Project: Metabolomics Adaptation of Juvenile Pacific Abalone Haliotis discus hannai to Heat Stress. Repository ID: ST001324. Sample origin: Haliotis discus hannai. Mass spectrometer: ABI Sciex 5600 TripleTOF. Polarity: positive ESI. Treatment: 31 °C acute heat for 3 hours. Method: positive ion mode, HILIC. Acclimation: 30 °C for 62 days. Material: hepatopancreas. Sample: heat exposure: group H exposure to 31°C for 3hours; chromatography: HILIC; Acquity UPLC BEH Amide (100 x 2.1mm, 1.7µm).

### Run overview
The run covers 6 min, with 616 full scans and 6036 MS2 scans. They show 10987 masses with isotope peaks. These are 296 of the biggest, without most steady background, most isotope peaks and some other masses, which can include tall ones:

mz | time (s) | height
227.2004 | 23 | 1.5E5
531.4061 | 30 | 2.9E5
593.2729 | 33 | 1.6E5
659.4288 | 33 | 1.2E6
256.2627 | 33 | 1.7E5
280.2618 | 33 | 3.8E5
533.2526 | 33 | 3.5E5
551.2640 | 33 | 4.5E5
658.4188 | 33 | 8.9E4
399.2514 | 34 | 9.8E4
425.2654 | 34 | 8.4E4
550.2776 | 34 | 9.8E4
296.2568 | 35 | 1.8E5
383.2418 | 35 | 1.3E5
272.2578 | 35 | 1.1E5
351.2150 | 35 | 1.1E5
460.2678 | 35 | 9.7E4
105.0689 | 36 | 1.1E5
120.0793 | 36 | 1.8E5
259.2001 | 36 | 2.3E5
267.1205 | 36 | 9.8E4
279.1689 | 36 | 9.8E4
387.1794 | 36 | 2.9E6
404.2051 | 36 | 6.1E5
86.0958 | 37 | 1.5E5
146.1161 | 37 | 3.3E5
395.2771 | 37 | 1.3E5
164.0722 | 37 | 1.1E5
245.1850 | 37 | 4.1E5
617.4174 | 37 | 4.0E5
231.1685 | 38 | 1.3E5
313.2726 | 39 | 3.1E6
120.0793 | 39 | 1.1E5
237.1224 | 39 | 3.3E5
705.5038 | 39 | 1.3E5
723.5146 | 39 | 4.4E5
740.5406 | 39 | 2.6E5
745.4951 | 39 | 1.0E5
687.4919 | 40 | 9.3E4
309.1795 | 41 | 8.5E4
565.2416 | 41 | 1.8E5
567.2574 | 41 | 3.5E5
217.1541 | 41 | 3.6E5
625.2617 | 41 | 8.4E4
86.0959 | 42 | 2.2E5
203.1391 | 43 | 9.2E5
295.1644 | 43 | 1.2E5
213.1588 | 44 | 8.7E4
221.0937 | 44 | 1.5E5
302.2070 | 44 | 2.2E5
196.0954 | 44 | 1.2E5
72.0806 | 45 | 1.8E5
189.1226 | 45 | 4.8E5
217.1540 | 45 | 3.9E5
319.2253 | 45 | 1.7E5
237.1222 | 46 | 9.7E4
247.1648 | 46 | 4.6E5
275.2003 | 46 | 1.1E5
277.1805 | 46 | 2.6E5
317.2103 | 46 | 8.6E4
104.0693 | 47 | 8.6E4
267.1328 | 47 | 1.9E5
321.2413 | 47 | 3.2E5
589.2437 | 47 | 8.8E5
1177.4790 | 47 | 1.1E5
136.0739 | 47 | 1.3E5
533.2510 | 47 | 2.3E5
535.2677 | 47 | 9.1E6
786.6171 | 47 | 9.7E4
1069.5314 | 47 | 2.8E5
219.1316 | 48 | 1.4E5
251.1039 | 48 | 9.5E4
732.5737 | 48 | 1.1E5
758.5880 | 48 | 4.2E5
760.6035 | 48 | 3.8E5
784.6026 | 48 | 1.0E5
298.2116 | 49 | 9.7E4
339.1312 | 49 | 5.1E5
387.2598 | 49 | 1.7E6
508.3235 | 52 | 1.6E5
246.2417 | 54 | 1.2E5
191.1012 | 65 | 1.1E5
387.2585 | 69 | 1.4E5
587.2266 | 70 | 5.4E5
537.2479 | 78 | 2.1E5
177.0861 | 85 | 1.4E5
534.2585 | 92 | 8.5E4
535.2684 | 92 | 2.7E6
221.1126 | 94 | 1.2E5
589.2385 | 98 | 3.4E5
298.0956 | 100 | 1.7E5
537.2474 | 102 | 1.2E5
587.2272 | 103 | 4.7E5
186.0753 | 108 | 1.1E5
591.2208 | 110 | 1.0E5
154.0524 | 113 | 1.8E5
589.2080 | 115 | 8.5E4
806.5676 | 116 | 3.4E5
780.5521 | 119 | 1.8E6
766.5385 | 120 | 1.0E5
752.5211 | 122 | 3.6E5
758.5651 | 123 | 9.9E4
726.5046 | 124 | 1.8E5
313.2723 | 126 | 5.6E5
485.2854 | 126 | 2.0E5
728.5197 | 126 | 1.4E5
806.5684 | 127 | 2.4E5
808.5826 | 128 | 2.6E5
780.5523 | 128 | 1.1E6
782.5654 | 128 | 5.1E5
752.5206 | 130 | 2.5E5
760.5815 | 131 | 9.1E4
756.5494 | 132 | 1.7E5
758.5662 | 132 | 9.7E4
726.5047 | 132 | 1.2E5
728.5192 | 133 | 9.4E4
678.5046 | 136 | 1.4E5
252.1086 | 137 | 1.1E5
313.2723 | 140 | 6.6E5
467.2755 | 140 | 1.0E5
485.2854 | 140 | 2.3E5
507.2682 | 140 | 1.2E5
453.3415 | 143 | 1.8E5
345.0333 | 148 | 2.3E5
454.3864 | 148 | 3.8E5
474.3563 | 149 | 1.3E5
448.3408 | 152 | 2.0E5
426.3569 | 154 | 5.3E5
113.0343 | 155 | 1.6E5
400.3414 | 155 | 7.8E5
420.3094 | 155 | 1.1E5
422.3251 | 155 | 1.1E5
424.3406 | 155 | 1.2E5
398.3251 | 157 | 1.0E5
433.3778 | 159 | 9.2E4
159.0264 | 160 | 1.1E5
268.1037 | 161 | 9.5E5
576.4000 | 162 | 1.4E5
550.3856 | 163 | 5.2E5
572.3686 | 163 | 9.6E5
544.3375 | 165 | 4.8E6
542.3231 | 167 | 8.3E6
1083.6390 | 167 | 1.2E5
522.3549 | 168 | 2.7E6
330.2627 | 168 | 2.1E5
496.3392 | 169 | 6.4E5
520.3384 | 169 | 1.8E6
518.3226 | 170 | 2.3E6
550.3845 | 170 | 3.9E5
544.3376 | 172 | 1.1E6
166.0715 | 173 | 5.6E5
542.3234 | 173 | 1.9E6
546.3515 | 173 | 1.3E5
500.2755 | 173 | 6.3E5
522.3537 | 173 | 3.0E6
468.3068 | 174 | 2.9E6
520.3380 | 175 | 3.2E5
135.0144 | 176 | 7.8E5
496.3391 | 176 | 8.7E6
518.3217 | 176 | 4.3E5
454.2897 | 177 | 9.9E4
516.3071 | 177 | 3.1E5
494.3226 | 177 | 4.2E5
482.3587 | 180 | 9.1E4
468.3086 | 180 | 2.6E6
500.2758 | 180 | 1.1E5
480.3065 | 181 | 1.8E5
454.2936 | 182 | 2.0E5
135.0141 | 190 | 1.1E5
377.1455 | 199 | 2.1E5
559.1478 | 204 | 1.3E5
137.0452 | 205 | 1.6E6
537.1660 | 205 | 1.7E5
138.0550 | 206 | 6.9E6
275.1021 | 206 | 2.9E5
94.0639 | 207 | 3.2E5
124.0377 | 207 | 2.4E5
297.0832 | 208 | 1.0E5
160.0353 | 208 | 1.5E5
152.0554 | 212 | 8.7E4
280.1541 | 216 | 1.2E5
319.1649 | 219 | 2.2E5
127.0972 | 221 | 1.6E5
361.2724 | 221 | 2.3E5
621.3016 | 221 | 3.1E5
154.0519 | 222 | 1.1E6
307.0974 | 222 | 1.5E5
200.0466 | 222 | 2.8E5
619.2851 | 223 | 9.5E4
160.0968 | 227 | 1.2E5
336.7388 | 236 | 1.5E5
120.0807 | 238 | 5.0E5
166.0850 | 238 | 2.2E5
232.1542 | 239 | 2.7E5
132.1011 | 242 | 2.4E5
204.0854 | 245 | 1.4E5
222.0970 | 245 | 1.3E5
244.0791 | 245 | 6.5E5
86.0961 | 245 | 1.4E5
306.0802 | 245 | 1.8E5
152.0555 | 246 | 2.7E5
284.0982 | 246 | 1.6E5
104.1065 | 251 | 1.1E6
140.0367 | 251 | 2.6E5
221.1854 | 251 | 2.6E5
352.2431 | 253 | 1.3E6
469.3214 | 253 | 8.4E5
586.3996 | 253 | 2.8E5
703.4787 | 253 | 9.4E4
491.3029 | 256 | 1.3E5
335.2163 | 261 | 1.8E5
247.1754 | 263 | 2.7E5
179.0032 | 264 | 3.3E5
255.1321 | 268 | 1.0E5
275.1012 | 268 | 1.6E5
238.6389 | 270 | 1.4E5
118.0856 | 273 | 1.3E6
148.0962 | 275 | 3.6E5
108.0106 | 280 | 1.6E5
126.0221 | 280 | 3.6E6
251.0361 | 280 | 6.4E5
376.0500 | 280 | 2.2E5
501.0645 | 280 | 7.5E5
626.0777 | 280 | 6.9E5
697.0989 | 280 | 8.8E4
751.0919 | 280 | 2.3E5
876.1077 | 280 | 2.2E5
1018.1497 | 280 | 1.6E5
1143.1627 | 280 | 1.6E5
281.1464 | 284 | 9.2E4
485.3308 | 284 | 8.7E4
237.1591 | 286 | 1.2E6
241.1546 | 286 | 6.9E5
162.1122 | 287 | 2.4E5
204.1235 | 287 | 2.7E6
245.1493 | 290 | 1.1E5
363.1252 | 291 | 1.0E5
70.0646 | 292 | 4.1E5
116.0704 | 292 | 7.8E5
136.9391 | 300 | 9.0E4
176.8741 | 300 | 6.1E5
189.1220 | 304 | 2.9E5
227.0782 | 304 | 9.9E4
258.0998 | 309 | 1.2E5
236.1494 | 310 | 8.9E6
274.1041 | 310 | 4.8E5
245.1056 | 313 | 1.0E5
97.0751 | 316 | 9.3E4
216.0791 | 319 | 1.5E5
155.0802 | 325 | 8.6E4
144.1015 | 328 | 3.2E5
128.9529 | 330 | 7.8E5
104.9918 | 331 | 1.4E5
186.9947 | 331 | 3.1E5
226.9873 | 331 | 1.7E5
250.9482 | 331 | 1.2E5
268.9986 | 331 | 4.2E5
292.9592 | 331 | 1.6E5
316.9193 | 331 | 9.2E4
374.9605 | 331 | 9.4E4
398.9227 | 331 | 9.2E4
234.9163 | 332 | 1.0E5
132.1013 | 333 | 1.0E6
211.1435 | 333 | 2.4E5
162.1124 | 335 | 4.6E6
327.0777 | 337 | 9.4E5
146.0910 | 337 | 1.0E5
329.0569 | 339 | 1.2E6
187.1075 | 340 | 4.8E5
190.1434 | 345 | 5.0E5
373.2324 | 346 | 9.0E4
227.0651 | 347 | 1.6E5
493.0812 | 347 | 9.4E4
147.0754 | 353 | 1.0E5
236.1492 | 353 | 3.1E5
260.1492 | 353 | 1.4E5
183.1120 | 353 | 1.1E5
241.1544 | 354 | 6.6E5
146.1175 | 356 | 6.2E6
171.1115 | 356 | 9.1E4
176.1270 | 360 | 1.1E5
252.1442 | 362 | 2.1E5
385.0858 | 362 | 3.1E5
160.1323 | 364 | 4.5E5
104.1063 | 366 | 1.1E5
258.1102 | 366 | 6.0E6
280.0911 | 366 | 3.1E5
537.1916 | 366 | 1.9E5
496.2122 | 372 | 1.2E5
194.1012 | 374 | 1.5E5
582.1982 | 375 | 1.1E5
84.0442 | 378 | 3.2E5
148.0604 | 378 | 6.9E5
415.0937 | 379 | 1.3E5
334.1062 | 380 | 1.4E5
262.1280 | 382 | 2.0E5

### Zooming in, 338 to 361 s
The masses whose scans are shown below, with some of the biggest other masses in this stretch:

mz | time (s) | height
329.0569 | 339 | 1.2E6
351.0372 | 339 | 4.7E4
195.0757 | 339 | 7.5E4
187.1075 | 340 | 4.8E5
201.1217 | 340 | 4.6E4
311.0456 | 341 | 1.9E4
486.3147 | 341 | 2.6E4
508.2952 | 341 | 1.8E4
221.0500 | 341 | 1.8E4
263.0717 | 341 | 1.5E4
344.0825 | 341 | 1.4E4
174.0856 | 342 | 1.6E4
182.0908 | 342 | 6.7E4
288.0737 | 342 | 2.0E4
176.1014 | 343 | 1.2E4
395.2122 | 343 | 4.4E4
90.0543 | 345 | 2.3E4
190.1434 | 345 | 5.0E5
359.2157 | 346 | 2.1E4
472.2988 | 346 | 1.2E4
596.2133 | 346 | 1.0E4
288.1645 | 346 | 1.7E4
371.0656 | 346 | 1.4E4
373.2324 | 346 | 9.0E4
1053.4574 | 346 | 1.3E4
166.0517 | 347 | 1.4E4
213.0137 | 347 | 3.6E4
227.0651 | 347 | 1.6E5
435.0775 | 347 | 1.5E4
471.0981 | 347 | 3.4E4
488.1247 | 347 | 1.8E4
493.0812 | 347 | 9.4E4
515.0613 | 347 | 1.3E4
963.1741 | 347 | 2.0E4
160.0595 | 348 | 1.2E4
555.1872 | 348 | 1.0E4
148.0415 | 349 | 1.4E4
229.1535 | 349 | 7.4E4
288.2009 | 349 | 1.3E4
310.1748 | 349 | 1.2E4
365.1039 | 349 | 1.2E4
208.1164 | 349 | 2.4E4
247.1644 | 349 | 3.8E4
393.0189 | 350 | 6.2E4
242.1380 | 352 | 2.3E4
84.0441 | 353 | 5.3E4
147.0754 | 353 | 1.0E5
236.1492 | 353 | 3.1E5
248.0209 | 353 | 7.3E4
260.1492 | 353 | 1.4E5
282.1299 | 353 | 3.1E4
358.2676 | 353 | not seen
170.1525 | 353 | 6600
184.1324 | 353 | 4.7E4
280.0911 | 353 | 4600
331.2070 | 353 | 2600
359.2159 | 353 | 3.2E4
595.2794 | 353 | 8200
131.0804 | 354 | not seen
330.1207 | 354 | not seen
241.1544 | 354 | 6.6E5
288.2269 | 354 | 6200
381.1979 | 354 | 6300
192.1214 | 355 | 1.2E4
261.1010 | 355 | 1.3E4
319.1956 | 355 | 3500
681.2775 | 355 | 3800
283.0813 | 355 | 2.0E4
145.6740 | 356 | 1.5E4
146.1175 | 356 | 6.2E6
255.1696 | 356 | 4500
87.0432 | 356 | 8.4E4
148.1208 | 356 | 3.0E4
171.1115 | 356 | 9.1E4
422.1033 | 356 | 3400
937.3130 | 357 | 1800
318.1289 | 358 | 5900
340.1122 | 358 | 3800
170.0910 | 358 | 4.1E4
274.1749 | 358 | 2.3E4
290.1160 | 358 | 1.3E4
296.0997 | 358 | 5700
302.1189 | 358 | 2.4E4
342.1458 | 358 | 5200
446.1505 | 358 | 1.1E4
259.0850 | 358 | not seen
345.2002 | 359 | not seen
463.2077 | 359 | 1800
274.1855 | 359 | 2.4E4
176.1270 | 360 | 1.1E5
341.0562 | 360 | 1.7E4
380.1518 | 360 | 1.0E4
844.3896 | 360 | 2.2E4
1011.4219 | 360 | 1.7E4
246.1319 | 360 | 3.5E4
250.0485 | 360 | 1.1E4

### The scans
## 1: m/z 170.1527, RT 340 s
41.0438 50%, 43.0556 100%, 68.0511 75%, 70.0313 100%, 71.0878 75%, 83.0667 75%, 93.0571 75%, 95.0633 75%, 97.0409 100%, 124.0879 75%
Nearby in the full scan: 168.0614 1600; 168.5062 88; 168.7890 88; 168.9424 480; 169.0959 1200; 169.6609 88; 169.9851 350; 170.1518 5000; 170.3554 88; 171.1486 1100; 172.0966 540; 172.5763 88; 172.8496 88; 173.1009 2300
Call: Ion formula probably C10H20NO+. May be an in-source fragment. Much of the strong signal is not assigned to this ion.

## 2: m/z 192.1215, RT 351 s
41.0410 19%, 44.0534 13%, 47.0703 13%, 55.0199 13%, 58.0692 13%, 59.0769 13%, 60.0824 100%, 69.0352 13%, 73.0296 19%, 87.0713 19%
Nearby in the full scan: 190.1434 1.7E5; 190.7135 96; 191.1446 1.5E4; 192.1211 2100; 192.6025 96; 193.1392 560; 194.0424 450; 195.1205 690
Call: Formula candidates: C8H18NO4+ 0.21.

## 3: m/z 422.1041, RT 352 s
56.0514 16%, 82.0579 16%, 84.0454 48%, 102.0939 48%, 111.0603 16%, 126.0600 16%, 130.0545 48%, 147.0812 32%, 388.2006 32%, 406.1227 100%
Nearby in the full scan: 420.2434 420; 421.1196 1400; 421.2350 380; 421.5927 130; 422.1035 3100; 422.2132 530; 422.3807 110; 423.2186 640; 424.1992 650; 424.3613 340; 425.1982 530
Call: Small ions: 84.0454 C4H6NO+, 56.0514 C3H6N+.

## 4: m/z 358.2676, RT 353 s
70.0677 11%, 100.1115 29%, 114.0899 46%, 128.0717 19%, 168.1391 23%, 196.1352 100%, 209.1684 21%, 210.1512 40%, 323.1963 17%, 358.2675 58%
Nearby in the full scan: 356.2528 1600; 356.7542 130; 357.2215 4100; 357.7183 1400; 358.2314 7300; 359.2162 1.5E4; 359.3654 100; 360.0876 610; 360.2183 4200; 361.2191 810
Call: Small ions: 100.1115 C6H14N+.

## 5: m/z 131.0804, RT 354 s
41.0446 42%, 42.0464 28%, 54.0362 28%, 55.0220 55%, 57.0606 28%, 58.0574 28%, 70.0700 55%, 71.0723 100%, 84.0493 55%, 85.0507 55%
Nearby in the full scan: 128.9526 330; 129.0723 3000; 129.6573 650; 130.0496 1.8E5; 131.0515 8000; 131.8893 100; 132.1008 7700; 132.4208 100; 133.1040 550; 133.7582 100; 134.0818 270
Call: Unassigned.

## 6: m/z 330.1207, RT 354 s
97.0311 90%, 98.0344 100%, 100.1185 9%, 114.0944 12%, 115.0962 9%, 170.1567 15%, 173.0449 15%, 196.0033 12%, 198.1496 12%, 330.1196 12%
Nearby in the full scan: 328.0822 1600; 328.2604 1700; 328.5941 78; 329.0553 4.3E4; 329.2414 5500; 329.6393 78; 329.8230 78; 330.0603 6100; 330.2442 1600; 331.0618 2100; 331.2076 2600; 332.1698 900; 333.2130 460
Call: Small ions: 98.0344 C3H4N3O+.

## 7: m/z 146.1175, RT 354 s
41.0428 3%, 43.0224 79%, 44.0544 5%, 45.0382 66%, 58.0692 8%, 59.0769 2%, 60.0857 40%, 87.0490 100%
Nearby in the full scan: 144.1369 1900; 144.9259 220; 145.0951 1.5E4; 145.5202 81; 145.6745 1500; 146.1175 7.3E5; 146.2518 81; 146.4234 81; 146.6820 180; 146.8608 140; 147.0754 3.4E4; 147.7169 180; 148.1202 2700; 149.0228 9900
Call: Ion formula probably C7H16NO2+. This spectrum alone may not be enough to confirm it. Much of the strong signal is not assigned to this ion.

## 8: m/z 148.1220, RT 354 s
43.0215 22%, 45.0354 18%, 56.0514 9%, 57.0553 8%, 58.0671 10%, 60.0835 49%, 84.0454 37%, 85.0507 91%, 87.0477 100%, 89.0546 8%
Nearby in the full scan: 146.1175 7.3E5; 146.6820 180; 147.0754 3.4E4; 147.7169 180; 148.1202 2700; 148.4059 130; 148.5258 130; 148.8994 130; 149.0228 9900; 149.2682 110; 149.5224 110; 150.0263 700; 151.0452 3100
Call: Unknown.

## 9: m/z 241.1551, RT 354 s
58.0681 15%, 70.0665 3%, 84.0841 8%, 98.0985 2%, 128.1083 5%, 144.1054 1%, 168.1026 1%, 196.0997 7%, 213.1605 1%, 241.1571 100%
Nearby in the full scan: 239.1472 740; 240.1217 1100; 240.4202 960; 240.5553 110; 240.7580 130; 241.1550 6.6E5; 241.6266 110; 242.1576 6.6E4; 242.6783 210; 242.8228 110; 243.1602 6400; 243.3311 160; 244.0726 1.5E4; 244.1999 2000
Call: The ion is C12H21N2O3+.

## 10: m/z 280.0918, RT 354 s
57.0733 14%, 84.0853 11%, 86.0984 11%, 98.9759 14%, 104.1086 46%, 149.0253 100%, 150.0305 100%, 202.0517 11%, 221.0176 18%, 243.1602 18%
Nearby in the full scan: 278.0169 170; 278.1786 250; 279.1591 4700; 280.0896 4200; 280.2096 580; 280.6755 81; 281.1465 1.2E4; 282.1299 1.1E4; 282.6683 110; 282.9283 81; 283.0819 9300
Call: The ion is C8H20NNaO6P+. This scan alone may not settle the call.

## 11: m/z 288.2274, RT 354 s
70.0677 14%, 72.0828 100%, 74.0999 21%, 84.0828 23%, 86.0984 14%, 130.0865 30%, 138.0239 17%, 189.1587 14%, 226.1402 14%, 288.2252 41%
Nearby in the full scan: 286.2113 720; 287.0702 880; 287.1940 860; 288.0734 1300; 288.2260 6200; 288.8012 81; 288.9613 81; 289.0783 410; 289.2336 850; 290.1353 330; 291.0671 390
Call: Formula candidates: C14H30N3O3+ 0.28. Small ions: 86.0984 C5H12N+, 84.0828 C5H10N+, 72.0828 C4H10N+.

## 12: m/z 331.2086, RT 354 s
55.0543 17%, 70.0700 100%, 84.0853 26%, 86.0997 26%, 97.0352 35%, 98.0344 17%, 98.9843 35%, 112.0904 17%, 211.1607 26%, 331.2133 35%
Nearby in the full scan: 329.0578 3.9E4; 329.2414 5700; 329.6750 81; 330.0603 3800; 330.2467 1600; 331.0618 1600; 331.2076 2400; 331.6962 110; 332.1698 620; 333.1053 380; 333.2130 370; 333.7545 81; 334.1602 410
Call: Ion formula probably C13H27N6O4+. This spectrum alone may not be enough to confirm it. Much of the strong signal is not assigned to this ion.

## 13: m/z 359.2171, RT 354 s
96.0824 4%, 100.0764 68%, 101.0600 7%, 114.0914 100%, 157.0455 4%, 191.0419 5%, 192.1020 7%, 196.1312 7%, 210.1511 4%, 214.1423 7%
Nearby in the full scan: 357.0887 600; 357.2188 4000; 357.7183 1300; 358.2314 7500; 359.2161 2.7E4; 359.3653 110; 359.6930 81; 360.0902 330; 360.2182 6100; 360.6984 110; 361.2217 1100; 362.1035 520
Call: C17H31N2O6+; most likely C17H30N2O6 as [M+H]+. No structure assigned. Likely class: Carboxylic acids and derivatives.
Peaks: 96.0824 = C6H10N+; 100.0764 = C5H10NO+; 101.0600 = C5H9O2+; 114.0914 = C6H12NO+; 157.0455 = C2H9N2O6+; 192.1020 = C11H14NO2+; 210.1511 = C12H20NO2+
Candidates for C17H30N2O6 [M+H]+, with the chance of each: O=C(O)CCCCCNC(=O)CCCCC(=O)NCCCCC(=O)O (in silico): 0.15; something else: 0.85

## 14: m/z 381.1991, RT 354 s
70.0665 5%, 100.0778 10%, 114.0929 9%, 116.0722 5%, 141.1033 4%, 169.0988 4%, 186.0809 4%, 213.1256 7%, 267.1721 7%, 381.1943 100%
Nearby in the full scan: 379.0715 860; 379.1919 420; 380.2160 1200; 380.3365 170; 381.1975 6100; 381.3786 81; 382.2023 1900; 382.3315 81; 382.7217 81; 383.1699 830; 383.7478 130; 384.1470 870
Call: Appears at about the same time as scan 13, and the two masses fit one molecule, C17H30N2O6, as [M+H]+ there and [M+Na]+ here. Without that clue: Small ions: 116.0722 C5H10NO2+, 100.0778 C5H10NO+, 70.0665 C4H8N+.

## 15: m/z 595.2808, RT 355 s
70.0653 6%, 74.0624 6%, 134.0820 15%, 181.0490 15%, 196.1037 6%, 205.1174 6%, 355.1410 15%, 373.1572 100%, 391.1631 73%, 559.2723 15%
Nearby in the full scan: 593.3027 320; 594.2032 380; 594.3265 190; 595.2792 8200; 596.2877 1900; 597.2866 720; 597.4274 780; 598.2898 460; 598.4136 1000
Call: Small ions: 134.0820 C5H12NO3+, 70.0653 C4H8N+.

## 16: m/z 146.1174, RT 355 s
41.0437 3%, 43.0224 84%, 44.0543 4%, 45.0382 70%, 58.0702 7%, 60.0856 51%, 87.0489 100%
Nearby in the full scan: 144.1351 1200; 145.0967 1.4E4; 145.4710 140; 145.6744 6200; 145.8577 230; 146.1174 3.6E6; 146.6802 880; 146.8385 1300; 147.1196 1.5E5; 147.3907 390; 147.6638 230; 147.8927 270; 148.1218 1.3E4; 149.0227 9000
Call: Ion formula probably C7H16NO2+. This spectrum alone may not be enough to confirm it. Much of the strong signal is not assigned to this ion.

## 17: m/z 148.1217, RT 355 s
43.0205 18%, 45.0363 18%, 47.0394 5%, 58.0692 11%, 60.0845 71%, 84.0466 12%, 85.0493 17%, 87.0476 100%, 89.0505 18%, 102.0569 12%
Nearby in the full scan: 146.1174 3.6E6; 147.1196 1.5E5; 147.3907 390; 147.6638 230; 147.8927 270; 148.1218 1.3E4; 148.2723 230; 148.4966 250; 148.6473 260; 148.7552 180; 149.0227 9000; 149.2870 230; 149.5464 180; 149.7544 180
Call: Losses from the precursor: C3H9N to 89.0505.

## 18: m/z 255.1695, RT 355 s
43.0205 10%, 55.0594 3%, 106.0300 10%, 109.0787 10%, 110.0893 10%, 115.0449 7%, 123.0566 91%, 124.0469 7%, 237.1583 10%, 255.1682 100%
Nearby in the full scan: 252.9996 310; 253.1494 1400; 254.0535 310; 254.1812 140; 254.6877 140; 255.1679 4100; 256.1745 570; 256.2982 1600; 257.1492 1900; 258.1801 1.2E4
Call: Formula candidates: C13H23N2O3+ 0.75. The first would be C13H22N2O3 as [M+H]+. Under C13H23N2O3+: peaks explained: 123.0566 C6H7N2O+, 106.0300 C6H4NO+.

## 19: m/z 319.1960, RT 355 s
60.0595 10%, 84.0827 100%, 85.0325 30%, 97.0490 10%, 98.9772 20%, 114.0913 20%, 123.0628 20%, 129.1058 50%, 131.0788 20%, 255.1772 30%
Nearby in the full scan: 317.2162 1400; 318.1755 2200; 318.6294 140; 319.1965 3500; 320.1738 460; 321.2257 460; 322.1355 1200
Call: Small ions: 84.0827 C5H10N+.

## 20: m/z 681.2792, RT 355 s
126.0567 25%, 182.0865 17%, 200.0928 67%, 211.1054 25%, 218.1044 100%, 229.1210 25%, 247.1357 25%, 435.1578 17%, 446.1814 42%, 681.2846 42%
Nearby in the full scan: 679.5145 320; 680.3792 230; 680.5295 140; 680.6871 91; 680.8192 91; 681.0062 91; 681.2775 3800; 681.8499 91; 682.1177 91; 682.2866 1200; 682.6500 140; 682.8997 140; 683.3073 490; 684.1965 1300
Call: Formula candidates: C27H45N4O16+ 0.08.

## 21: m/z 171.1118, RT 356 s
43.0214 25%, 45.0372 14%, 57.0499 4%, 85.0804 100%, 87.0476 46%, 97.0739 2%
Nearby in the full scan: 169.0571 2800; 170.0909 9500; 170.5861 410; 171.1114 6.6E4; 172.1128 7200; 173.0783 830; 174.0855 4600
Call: The ion is C8H15N2O2+. This scan alone may not settle the call. Much of the strong signal is not assigned to this ion.

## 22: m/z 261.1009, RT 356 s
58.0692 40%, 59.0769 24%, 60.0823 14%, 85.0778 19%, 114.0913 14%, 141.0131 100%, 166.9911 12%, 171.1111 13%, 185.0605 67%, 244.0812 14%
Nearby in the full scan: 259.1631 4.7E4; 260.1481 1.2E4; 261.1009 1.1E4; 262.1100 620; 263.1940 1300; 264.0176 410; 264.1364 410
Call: Small ions: 85.0778 C4H9N2+, 60.0823 C3H10N+.

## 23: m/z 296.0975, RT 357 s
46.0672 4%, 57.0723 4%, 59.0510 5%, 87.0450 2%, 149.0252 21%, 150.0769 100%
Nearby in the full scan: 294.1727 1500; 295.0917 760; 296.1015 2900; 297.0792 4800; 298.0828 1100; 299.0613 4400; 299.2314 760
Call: C11H14N5O5+; most likely C11H13N5O5 as [M+H]+. No structure assigned.

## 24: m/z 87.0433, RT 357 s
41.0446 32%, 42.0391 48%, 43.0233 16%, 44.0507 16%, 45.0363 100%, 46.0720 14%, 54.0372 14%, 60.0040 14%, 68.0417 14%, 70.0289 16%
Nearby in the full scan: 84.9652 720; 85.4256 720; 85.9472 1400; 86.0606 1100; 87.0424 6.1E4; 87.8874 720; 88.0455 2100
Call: Unknown.

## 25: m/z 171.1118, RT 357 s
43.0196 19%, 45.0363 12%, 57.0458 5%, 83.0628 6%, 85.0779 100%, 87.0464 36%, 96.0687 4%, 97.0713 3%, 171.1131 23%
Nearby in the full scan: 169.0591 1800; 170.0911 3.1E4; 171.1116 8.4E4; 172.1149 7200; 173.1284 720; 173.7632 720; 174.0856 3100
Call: The ion is C8H15N2O2+.
Peaks: 43.0196 = C2H3O+; 57.0458 = C2H5N2+; 85.0779 = C4H9N2+ loss of C4H6O2; 171.1131 = C8H15N2O2+ (precursor)

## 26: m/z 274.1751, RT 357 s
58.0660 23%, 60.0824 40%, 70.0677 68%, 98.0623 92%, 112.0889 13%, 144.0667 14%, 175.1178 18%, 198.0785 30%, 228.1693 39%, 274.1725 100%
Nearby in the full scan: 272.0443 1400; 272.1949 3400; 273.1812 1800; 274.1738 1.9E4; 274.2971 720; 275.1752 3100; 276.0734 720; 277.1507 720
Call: Small ions: 144.0667 C6H10NO3+, 60.0824 C3H10N+, 58.0660 C3H8N+.

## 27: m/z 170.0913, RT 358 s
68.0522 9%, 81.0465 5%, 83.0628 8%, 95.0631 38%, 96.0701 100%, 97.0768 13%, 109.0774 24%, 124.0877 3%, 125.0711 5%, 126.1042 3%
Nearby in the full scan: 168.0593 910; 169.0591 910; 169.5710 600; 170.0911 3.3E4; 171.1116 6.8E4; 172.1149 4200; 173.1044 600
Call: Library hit: 3-methylhistidine; C7H11N3O2; [M+H]+; Cn1cncc1CC(N)C(=O)O. Belongs to Organic acids and derivatives > Carboxylic acids and derivatives.
Peaks: 81.0465 = C4H5N2+ (piece *c1cncn1C); 97.0768 = C5H9N2+ (piece *Cc1cncn1C); 109.0774 = C6H9N2+ loss of CH3NO2; 125.0711 = C6H9N2O+ loss of CH3NO; 126.1042 = C6H12N3+ loss of CO2

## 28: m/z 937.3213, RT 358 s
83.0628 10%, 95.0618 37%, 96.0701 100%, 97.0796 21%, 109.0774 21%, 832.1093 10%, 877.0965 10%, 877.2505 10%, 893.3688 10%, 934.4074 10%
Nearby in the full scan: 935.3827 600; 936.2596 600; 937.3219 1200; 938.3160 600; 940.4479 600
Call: Small ions: 109.0774 C6H9N2+, 95.0618 C5H7N2+.

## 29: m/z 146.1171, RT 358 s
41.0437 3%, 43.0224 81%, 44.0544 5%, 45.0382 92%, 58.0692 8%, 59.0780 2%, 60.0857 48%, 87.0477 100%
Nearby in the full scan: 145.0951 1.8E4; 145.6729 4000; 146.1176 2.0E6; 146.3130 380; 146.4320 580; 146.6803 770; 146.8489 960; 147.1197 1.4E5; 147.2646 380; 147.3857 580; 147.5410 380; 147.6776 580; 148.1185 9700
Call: Ion formula probably C7H16NO2+. This spectrum alone may not be enough to confirm it. Much of the strong signal is not assigned to this ion.

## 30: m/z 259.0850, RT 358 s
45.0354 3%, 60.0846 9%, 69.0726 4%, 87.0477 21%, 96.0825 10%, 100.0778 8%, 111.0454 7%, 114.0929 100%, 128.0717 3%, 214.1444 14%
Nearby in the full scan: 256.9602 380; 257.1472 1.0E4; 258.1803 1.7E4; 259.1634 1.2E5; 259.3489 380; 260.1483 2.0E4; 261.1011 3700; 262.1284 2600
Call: Formula candidates: C14H12FN2O2+ 0.10. Small ions: 100.0778 C5H10NO+, 96.0825 C6H10N+.

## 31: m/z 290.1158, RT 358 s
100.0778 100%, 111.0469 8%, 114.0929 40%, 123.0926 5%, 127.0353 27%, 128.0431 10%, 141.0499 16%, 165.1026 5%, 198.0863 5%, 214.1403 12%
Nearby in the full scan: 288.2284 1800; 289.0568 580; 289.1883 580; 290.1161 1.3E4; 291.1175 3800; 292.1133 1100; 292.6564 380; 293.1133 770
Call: Formula candidates: C11H20N3O4S+ 0.25. Small ions: 100.0778 C5H10NO+.

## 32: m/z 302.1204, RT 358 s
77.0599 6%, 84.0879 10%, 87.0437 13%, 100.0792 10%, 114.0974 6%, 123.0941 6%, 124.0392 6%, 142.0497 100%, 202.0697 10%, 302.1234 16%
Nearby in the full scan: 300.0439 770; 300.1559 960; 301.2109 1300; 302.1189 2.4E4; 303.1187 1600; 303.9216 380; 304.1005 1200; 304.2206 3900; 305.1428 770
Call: Small ions: 123.0941 C7H11N2+, 87.0437 C4H7O2+, 77.0599 C3H9O2+.

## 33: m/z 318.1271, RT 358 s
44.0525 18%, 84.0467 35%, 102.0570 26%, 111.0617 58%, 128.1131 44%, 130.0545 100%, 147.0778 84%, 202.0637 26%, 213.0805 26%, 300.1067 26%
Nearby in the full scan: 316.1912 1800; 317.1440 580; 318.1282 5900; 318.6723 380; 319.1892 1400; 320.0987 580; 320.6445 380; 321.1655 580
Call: Small ions: 102.0570 C4H8NO2+.

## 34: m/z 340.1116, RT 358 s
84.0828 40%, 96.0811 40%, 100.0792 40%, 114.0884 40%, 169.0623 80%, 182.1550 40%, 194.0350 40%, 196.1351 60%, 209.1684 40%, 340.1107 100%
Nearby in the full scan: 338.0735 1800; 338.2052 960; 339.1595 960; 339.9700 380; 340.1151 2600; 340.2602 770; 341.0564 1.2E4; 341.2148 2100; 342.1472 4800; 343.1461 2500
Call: Small ions: 84.0828 C5H10N+.

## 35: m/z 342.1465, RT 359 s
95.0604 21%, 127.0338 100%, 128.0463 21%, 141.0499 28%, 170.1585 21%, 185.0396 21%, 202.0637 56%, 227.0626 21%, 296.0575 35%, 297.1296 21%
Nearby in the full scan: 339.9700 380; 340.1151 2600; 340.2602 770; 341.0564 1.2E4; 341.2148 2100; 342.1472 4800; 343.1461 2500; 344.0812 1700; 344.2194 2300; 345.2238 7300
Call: Losses from the precursor: CH3NO to 297.1296.

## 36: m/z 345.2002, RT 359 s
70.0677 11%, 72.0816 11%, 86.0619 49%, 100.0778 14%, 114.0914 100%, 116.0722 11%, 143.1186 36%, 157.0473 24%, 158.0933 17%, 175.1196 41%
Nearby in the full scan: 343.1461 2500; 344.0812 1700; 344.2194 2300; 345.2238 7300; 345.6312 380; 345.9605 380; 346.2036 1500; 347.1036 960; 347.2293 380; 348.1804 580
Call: Small ions: 116.0722 C5H10NO2+, 100.0778 C5H10NO+, 86.0619 C4H8NO+, 72.0816 C4H10N+.

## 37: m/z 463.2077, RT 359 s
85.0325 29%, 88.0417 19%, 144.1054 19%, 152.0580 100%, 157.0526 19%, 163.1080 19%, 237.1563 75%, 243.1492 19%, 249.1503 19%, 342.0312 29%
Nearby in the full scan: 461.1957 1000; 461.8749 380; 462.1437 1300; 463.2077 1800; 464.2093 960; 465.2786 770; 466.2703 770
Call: Small ions: 163.1080 C6H15N2O3+.

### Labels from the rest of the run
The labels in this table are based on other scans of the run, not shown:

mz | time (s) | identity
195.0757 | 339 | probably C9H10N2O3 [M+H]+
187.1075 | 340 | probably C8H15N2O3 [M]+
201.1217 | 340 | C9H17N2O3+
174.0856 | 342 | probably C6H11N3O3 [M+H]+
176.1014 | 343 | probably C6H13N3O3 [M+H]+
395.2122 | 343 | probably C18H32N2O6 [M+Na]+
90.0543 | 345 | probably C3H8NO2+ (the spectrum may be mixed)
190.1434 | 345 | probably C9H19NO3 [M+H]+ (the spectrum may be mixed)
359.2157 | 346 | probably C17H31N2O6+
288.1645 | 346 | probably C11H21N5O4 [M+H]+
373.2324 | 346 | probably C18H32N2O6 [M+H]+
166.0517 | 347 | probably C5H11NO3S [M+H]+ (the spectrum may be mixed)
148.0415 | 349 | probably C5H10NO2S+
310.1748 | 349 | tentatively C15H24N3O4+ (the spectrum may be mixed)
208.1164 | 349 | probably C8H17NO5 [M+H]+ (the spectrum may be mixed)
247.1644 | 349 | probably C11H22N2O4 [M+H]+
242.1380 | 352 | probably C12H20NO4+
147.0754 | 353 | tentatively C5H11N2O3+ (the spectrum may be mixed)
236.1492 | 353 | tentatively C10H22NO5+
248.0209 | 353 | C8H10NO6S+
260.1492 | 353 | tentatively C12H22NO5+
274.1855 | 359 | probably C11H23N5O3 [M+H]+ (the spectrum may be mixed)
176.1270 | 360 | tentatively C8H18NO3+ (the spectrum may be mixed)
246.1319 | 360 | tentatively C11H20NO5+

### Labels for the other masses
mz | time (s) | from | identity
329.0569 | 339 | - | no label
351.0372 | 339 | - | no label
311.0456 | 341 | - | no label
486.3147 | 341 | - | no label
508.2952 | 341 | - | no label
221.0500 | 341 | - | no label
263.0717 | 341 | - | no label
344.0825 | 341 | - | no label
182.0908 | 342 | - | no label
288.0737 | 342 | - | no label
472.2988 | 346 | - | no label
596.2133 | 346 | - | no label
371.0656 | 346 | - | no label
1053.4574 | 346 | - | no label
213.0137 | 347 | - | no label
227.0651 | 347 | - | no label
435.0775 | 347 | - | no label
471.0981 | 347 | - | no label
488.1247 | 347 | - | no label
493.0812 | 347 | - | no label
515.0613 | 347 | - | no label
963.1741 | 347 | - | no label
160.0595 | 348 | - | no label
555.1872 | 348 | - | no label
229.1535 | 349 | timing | probably [M+H-H2O]+ of the molecule that gives 247.1644 (C11H22N2O4)
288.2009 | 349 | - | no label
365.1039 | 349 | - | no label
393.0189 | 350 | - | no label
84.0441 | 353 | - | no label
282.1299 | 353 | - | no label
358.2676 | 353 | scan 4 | no label
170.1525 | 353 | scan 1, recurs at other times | tentatively C10H20NO+ (the spectrum may be mixed) (perhaps background, or a peak's tail)
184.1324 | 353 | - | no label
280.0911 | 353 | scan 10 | probably C8H20NNaO6P+
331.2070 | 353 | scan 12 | tentatively C13H27N6O4+ (the spectrum may be mixed)
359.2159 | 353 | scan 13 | probably C17H30N2O6 [M+H]+
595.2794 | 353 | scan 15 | no label
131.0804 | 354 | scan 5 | no label
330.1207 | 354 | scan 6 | no label
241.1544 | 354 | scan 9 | probably C12H21N2O3+
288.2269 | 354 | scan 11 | no label
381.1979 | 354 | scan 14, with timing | probably [M+Na]+ of the molecule that gives 359.2159 (C17H30N2O6)
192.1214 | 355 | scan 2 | no label
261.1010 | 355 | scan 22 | no label
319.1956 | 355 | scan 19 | no label
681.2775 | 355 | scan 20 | no label
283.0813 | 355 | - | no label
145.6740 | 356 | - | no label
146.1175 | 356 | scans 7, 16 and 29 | tentatively C7H16NO2+ (the spectrum may be mixed)
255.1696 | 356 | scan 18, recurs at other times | no label (perhaps background, or a peak's tail)
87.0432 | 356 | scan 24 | no label
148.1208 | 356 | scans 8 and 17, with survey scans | probably an isotope peak of 146.1175
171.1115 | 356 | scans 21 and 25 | probably C8H15N2O2+ (the spectrum may be mixed)
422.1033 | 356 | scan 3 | no label
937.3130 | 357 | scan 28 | no label
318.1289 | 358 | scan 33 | no label
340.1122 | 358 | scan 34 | no label
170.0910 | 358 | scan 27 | putatively 3-methylhistidine, C7H11N3O2 [M+H]+
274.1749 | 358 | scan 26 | no label
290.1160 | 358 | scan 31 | no label
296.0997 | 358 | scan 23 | probably C11H13N5O5 [M+H]+
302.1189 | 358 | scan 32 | no label
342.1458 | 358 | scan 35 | no label
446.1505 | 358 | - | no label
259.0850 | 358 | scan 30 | no label
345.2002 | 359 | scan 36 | no label
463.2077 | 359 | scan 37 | no label
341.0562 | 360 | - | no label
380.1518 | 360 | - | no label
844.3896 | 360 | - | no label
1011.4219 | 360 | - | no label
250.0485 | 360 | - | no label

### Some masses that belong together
- At 349 s, 2 masses probably come from one molecule, C11H22N2O4: 247.1644 [M+H]+ and 229.1535 [M+H-H2O]+.
- At 353 s, 2 masses probably come from one molecule, C17H30N2O6: 359.2159 [M+H]+ and 381.1979 [M+Na]+.